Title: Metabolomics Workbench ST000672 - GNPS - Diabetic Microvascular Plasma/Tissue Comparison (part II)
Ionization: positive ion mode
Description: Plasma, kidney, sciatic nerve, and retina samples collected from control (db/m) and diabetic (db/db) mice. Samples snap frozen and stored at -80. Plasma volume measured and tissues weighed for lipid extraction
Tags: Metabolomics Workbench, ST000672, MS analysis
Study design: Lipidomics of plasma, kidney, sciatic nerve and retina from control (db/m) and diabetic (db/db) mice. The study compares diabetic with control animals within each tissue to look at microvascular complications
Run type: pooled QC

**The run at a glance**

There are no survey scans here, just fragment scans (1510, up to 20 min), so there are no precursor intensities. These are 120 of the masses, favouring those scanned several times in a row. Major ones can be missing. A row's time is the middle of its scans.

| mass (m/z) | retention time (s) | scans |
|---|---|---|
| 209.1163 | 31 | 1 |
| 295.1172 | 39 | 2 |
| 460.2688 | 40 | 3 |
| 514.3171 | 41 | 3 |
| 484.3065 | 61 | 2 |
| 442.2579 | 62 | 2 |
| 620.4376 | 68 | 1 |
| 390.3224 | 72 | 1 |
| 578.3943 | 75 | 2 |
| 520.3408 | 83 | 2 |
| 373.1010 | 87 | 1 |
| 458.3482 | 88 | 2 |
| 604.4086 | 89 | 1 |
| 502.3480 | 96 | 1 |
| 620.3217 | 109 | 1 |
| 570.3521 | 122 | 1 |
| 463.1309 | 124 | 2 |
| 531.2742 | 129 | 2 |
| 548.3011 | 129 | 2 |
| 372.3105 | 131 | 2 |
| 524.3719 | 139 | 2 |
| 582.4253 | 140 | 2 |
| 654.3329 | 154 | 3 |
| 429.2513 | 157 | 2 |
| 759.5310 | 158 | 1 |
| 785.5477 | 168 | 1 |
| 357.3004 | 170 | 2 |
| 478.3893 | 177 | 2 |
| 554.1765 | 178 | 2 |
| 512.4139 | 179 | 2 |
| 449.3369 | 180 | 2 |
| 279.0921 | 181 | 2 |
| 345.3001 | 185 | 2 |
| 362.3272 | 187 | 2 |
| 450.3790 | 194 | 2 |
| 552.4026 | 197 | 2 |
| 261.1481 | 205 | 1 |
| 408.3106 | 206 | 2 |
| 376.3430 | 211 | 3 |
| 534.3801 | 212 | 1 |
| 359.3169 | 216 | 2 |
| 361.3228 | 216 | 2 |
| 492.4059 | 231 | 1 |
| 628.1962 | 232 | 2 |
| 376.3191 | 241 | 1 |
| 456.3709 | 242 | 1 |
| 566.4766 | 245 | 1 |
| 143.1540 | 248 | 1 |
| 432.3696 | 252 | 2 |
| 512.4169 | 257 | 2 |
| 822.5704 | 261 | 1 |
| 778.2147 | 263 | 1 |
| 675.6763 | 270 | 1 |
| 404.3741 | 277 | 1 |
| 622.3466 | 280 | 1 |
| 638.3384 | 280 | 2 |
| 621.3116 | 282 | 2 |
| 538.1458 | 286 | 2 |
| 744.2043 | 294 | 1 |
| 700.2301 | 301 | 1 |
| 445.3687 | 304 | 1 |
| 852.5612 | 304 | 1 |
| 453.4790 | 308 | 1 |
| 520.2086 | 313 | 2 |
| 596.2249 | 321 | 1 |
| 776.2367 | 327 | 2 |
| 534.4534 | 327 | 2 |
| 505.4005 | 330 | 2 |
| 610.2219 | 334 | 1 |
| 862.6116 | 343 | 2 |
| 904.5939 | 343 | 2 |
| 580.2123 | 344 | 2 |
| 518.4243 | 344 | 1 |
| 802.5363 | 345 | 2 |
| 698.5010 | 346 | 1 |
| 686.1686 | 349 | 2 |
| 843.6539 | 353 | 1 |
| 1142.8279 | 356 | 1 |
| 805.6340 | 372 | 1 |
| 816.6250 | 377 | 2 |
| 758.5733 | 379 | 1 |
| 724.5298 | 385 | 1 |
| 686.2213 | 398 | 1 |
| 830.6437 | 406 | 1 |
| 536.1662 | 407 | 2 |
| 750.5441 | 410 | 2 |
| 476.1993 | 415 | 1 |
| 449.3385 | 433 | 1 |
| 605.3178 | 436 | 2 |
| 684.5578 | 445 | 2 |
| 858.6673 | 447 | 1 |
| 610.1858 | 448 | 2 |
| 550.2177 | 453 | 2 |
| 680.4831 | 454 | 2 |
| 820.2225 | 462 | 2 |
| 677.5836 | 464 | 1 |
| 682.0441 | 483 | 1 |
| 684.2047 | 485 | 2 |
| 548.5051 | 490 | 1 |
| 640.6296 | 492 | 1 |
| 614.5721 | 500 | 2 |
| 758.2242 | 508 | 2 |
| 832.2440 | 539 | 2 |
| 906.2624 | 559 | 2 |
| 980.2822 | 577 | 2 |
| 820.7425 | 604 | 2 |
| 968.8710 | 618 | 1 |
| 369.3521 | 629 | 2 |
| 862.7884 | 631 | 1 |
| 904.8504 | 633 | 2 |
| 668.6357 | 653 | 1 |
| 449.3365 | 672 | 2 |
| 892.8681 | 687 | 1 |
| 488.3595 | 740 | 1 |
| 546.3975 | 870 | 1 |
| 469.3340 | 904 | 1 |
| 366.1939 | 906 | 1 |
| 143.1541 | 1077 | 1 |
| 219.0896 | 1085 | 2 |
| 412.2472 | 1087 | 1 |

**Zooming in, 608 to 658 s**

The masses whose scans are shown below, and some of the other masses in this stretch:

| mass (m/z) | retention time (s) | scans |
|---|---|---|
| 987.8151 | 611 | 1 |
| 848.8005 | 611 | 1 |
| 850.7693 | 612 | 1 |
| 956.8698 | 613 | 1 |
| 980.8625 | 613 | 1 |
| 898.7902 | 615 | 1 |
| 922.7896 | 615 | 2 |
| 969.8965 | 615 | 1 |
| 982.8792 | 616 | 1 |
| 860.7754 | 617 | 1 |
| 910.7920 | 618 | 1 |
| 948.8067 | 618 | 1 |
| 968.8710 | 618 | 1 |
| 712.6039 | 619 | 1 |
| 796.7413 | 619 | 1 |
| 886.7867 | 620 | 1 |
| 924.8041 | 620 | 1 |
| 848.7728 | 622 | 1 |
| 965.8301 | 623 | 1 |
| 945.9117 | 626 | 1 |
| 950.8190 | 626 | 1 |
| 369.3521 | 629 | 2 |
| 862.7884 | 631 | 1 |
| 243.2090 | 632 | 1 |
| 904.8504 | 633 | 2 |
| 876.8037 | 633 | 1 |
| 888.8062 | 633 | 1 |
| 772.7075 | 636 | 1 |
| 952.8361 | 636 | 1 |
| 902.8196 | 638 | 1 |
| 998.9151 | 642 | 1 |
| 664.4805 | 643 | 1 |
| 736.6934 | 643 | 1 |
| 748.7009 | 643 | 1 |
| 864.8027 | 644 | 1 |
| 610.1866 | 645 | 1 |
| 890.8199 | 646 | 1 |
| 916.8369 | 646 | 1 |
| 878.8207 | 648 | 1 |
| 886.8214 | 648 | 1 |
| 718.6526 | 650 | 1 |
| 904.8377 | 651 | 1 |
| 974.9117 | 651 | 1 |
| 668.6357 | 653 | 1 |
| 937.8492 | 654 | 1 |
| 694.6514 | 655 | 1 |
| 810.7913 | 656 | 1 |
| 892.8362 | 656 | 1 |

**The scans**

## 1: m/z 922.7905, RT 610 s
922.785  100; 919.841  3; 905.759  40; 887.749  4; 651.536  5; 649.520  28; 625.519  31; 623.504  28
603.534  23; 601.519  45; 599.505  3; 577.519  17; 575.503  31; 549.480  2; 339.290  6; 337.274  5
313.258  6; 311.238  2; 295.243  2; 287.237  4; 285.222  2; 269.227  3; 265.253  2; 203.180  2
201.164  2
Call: Level 3: TG 56:7 | C59H100O6 | [M+NH4]+. Sum composition; the individual chains are not resolved.
Annotated peaks: 203.180 = C15H23+ | 269.227 = C20H29+ | 287.237 = C20H31O+ | 337.274 = C21H37O3+ | 339.290 = C21H39O3+ | 575.503 = C37H67O4+ | 577.519 = C37H69O4+ | 599.505 = C39H67O4+ | 601.519 = C39H69O4+ | 603.534 = C39H71O4+ | 623.504 = C41H67O4+ | 625.519 = C41H69O4+ | 649.520 = C43H69O4+ | 651.536 = C43H71O4+ | 887.749 = C59H99O5+ | 905.759 = C59H101O6+ | 922.785 = C59H104NO6+ precursor

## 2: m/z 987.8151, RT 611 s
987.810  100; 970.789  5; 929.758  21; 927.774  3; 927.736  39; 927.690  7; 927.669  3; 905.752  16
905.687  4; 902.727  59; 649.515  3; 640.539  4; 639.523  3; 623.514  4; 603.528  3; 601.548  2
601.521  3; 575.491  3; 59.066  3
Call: Ion formula probably C63H107N2O6+. This ion alone may not settle the call. Estimated probability 0.55.
Annotated peaks: 601.548 = C42H69N2+ | 603.528 = C41H67N2O+ | 649.515 = C38H69N2O6+ | 902.727 = C58H96NO6+ | 905.752 = C61H97N2O3+ | 927.736 = C60H97NO6+• | 929.758 = C61H101O6+ | 970.789 = C63H104NO6+ | 987.810 = C63H107N2O6+ precursor

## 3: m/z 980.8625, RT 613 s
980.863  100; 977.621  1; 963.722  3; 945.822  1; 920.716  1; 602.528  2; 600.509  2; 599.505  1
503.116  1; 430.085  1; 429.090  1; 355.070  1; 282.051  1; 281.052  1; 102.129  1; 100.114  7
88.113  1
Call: Fragments with one fitting formula: 102.129 C6H16N+, 100.114 C6H14N+, 88.113 C5H14N+. Formula: undetermined. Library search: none.

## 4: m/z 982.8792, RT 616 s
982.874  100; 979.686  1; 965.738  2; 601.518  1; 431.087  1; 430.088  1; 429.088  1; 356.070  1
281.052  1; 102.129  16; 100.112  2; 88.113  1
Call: Fragments with one fitting formula: 102.129 C6H16N+, 100.112 C6H14N+. Formula: undetermined. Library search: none.

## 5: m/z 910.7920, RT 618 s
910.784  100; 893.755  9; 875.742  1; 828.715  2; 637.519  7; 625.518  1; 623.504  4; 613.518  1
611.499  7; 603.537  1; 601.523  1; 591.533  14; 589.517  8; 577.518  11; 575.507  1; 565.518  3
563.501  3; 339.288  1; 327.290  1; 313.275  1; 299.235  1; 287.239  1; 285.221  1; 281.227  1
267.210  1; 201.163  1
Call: Ion formula probably C58H104NO6+. This scan alone may not settle the call.

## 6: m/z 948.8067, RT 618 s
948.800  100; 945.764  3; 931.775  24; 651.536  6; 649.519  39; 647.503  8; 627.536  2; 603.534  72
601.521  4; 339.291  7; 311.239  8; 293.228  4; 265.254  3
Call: Level 3: TG 58:8 | C61H102O6 | [M+NH4]+.
Annotated peaks: 265.254 = C18H33O+ | 293.228 = C22H29+ | 311.239 = C22H31O+ | 339.291 = C21H39O3+ | 601.521 = C39H69O4+ | 603.534 = C39H71O4+ | 647.503 = C43H67O4+ | 649.519 = C43H69O4+ | 651.536 = C43H71O4+ | 931.775 = C61H103O6+ | 948.800 = C61H106NO6+ precursor

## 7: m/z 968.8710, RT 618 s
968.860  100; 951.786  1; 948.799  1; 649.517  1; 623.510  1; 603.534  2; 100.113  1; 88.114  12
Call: Fragments with one fitting formula: 100.113 C6H14N+, 88.114 C5H14N+. Formula: undetermined. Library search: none.

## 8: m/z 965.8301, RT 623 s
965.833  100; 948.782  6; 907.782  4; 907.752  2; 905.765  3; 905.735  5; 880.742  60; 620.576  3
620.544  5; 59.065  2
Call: Composition C61H109N2O6+; not identified further. This ion alone may not settle the call. Estimated probability 0.97.
Annotated peaks: 620.544 = C42H70NO2+ | 880.742 = C56H98NO6+ | 905.765 = C59H101O6+ | 907.782 = C59H103O6+ | 965.833 = C61H109N2O6+ precursor

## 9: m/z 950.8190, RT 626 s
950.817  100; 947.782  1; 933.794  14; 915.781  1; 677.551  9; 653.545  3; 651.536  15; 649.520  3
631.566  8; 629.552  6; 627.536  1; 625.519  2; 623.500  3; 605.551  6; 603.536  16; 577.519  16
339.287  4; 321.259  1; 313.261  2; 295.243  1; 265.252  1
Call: triacylglycerol; TG 58:7; C61H104O6; [M+NH4]+.
Annotated peaks: 265.252 = C18H33O+ | 321.259 = C24H33+ | 577.519 = C37H69O4+ | 603.536 = C39H71O4+ | 605.551 = C39H73O4+ | 625.519 = C41H69O4+ | 627.536 = C41H71O4+ | 629.552 = C41H73O4+ | 631.566 = C41H75O4+ | 649.520 = C43H69O4+ | 651.536 = C43H71O4+ | 653.545 = C42H71NO4+• | 677.551 = C45H73O4+ | 915.781 = C61H103O5+ | 933.794 = C61H105O6+ | 950.817 = C61H108NO6+ precursor

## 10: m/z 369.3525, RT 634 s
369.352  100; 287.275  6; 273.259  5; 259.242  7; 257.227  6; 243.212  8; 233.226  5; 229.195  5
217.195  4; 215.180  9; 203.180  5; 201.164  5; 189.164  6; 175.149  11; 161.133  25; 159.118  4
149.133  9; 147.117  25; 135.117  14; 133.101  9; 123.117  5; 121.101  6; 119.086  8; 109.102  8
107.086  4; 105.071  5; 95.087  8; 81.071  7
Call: Composition C27H45+; not identified further. Estimated probability 1.00.
Annotated peaks: 81.071 = C6H9+ | 95.087 = C7H11+ | 105.071 = C8H9+ | 107.086 = C8H11+ | 109.102 = C8H13+ | 119.086 = C9H11+ | 121.101 = C9H13+ | 123.117 = C9H15+ | 133.101 = C10H13+ | 135.117 = C10H15+ | 147.117 = C11H15+ | 149.133 = C11H17+ | 159.118 = C12H15+ | 161.133 = C12H17+ | 175.149 = C13H19+ | 189.164 = C14H21+ | 201.164 = C15H21+ | 203.180 = C15H23+ | 215.180 = C16H23+ | 217.195 = C16H25+ | 229.195 = C17H25+ | 233.226 = C17H29+ | 243.212 = C18H27+ | 257.227 = C19H29+ | 259.242 = C19H31+ | 273.259 = C20H33+ | 287.275 = C21H35+ | 369.352 = C27H45+ precursor

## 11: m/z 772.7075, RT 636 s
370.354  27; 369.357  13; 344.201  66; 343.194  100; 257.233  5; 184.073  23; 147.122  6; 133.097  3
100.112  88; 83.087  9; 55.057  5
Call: Fragments with one fitting formula: 100.112 C6H14N+, 83.087 C6H11+. Formula: undetermined. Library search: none.

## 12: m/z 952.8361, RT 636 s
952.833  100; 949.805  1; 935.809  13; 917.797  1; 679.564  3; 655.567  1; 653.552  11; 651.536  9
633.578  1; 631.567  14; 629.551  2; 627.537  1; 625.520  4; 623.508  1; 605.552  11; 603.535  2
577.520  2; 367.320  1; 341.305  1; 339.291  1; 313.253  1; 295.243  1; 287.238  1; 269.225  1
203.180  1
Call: Level 3: TG 58:6 | C61H106O6 | [M+NH4]+.
Annotated peaks: 203.180 = C15H23+ | 287.238 = C20H31O+ | 313.253 = C22H33O+ | 339.291 = C21H39O3+ | 341.305 = C21H41O3+ | 577.520 = C37H69O4+ | 603.535 = C39H71O4+ | 605.552 = C39H73O4+ | 623.508 = C41H67O4+ | 625.520 = C41H69O4+ | 627.537 = C41H71O4+ | 629.551 = C41H73O4+ | 631.567 = C41H75O4+ | 651.536 = C43H71O4+ | 653.552 = C43H73O4+ | 655.567 = C43H75O4+ | 917.797 = C61H105O5+ | 935.809 = C61H107O6+ | 952.833 = C61H110NO6+ precursor

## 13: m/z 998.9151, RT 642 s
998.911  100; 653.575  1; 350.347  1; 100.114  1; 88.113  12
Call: Ion formula probably C64H120NO6+. This scan alone may not settle the call. Estimated probability 0.81.
Annotated peaks: 653.575 = C40H77O6+ | 998.911 = C64H120NO6+ precursor

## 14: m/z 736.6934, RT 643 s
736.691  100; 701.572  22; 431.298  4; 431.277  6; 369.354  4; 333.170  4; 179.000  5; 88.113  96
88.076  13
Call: Fragments with one fitting formula: 88.113 C5H14N+, 88.076 C4H10NO+. Formula candidates: C45H90N3O4+ 0.31. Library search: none.

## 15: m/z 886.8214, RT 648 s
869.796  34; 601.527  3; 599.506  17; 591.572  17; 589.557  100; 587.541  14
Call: Ion formula probably C57H108NO5+.
Annotated peaks: 587.541 = C39H71O3+ | 589.557 = C39H73O3+ | 591.572 = C39H75O3+ | 869.796 = C57H105O5+

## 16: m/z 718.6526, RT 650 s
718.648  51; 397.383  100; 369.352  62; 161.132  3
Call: [M+NH4]+ of CE 22:4, C49H80O2 (rule-based lipid annotation).
Annotated peaks: 369.352 = C27H45+ | 397.383 = C29H49+ | 718.648 = C49H84NO2+ precursor

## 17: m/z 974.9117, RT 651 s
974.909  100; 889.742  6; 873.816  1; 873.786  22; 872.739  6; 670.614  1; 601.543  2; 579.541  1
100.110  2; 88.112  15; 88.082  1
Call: Ion formula probably C62H120NO6+. This scan alone may not settle the call.

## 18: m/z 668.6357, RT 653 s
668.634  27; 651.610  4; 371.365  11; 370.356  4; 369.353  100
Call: Fragments are those of a cholesteryl ester. Mass fits CE 18:1, C45H78O2, as [M+NH4]+. Double-bond position and branching are not determined.
Annotated peaks: 369.353 = C27H45+ | 668.634 = C45H82NO2+ precursor

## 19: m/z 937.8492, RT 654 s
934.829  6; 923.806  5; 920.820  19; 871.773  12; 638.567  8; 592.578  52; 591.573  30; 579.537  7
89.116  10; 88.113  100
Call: Ion formula probably C61H110NO5+. What was isolated is the M+1 isotope of that ion. Estimated probability 0.59.

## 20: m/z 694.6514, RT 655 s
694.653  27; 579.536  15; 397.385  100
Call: SE 29:1/18:2, CCCCCC=CCC=CCCCCCCCC(=O)OC1CCC2(C)C(=CCC3C2CCC2(C)C(C(C)CCC(CC)C(C)C)CCC32)C1 or a close isomer (C47H80O2, [M+NH4]+). Estimated probability 0.92. Likely class: Steroids and steroid derivatives.
Annotated peaks: 397.385 = C29H49+ | 579.536 = C40H69NO+• | 694.653 = C47H84NO2+ precursor
Candidates for C47H80O2 [M+NH4]+, with the chance of each: SE 29:1/18:2, CCCCCC=CCC=CCCCCCCCC(=O)OC1CCC2(C)C(=CCC3C2CCC2(C)C(C(C)CCC(CC)C(C)C)CCC32)C1 (0.46) | CCCCCC1CC1CC1CC1CCCCCCCC(=O)OC1CCC2(C)C(=CCC3C2CCC2(C)C(C(C)CCCC(C)C)CCC32)C1 (0.09) | other (0.45)

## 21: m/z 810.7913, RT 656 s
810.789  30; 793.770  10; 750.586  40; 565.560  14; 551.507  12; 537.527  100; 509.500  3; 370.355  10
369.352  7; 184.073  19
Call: Ion formula probably C51H104NO5+.
Annotated peaks: 369.352 = C27H45+ | 537.527 = C35H69O3+ | 565.560 = C37H73O3+ | 793.770 = C51H101O5+ | 810.789 = C51H104NO5+ precursor

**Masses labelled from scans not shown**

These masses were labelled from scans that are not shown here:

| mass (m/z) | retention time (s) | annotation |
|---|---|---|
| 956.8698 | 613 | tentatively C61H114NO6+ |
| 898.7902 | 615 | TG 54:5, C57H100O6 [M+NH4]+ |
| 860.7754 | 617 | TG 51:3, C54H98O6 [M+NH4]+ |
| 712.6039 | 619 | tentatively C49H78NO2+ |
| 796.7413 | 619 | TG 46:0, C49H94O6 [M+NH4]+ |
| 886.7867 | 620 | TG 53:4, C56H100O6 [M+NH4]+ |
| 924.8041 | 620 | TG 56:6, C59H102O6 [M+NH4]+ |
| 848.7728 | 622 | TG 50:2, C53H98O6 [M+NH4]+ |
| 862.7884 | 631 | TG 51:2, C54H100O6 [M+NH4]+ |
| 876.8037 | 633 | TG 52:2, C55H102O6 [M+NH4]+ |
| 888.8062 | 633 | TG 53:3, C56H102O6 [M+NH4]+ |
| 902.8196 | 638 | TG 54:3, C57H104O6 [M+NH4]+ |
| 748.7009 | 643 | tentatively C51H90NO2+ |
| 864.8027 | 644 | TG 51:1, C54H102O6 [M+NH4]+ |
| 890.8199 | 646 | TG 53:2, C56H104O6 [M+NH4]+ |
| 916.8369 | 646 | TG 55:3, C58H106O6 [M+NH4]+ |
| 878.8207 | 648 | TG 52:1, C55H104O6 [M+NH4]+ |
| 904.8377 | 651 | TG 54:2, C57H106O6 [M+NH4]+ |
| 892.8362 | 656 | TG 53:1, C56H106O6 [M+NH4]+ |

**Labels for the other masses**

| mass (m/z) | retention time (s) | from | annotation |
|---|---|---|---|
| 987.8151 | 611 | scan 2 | tentatively C63H107N2O6+ |
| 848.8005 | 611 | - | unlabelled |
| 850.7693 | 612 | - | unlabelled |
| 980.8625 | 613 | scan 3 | unlabelled |
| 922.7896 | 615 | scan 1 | TG 56:7, C59H100O6 [M+NH4]+ |
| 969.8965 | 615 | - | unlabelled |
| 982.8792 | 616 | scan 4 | unlabelled |
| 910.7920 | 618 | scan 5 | tentatively C58H104NO6+ |
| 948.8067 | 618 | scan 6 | TG 58:8, C61H102O6 [M+NH4]+ |
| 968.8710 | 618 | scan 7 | unlabelled |
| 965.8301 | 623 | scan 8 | probably C61H109N2O6+ |
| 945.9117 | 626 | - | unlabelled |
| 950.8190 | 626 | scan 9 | TG 58:7, C61H104O6 [M+NH4]+ |
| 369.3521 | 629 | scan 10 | C27H45+ |
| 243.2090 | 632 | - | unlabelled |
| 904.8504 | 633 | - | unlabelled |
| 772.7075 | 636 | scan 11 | unlabelled |
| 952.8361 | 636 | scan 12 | TG 58:6, C61H106O6 [M+NH4]+ |
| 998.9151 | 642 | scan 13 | tentatively C64H120NO6+ |
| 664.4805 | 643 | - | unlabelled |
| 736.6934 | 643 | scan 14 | unlabelled |
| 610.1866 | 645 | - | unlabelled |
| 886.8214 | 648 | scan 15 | tentatively C57H108NO5+ |
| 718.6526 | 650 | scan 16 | CE 22:4, C49H80O2 [M+NH4]+ |
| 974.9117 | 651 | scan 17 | tentatively C62H120NO6+ |
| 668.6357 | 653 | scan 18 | CE 18:1, C45H78O2 [M+NH4]+ |
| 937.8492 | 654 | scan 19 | perhaps an isotope peak of C61H110NO5+ |
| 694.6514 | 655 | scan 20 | SE 29:1/18:2 or an isomer, C47H80O2 [M+NH4]+ |
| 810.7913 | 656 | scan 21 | tentatively C51H104NO5+ |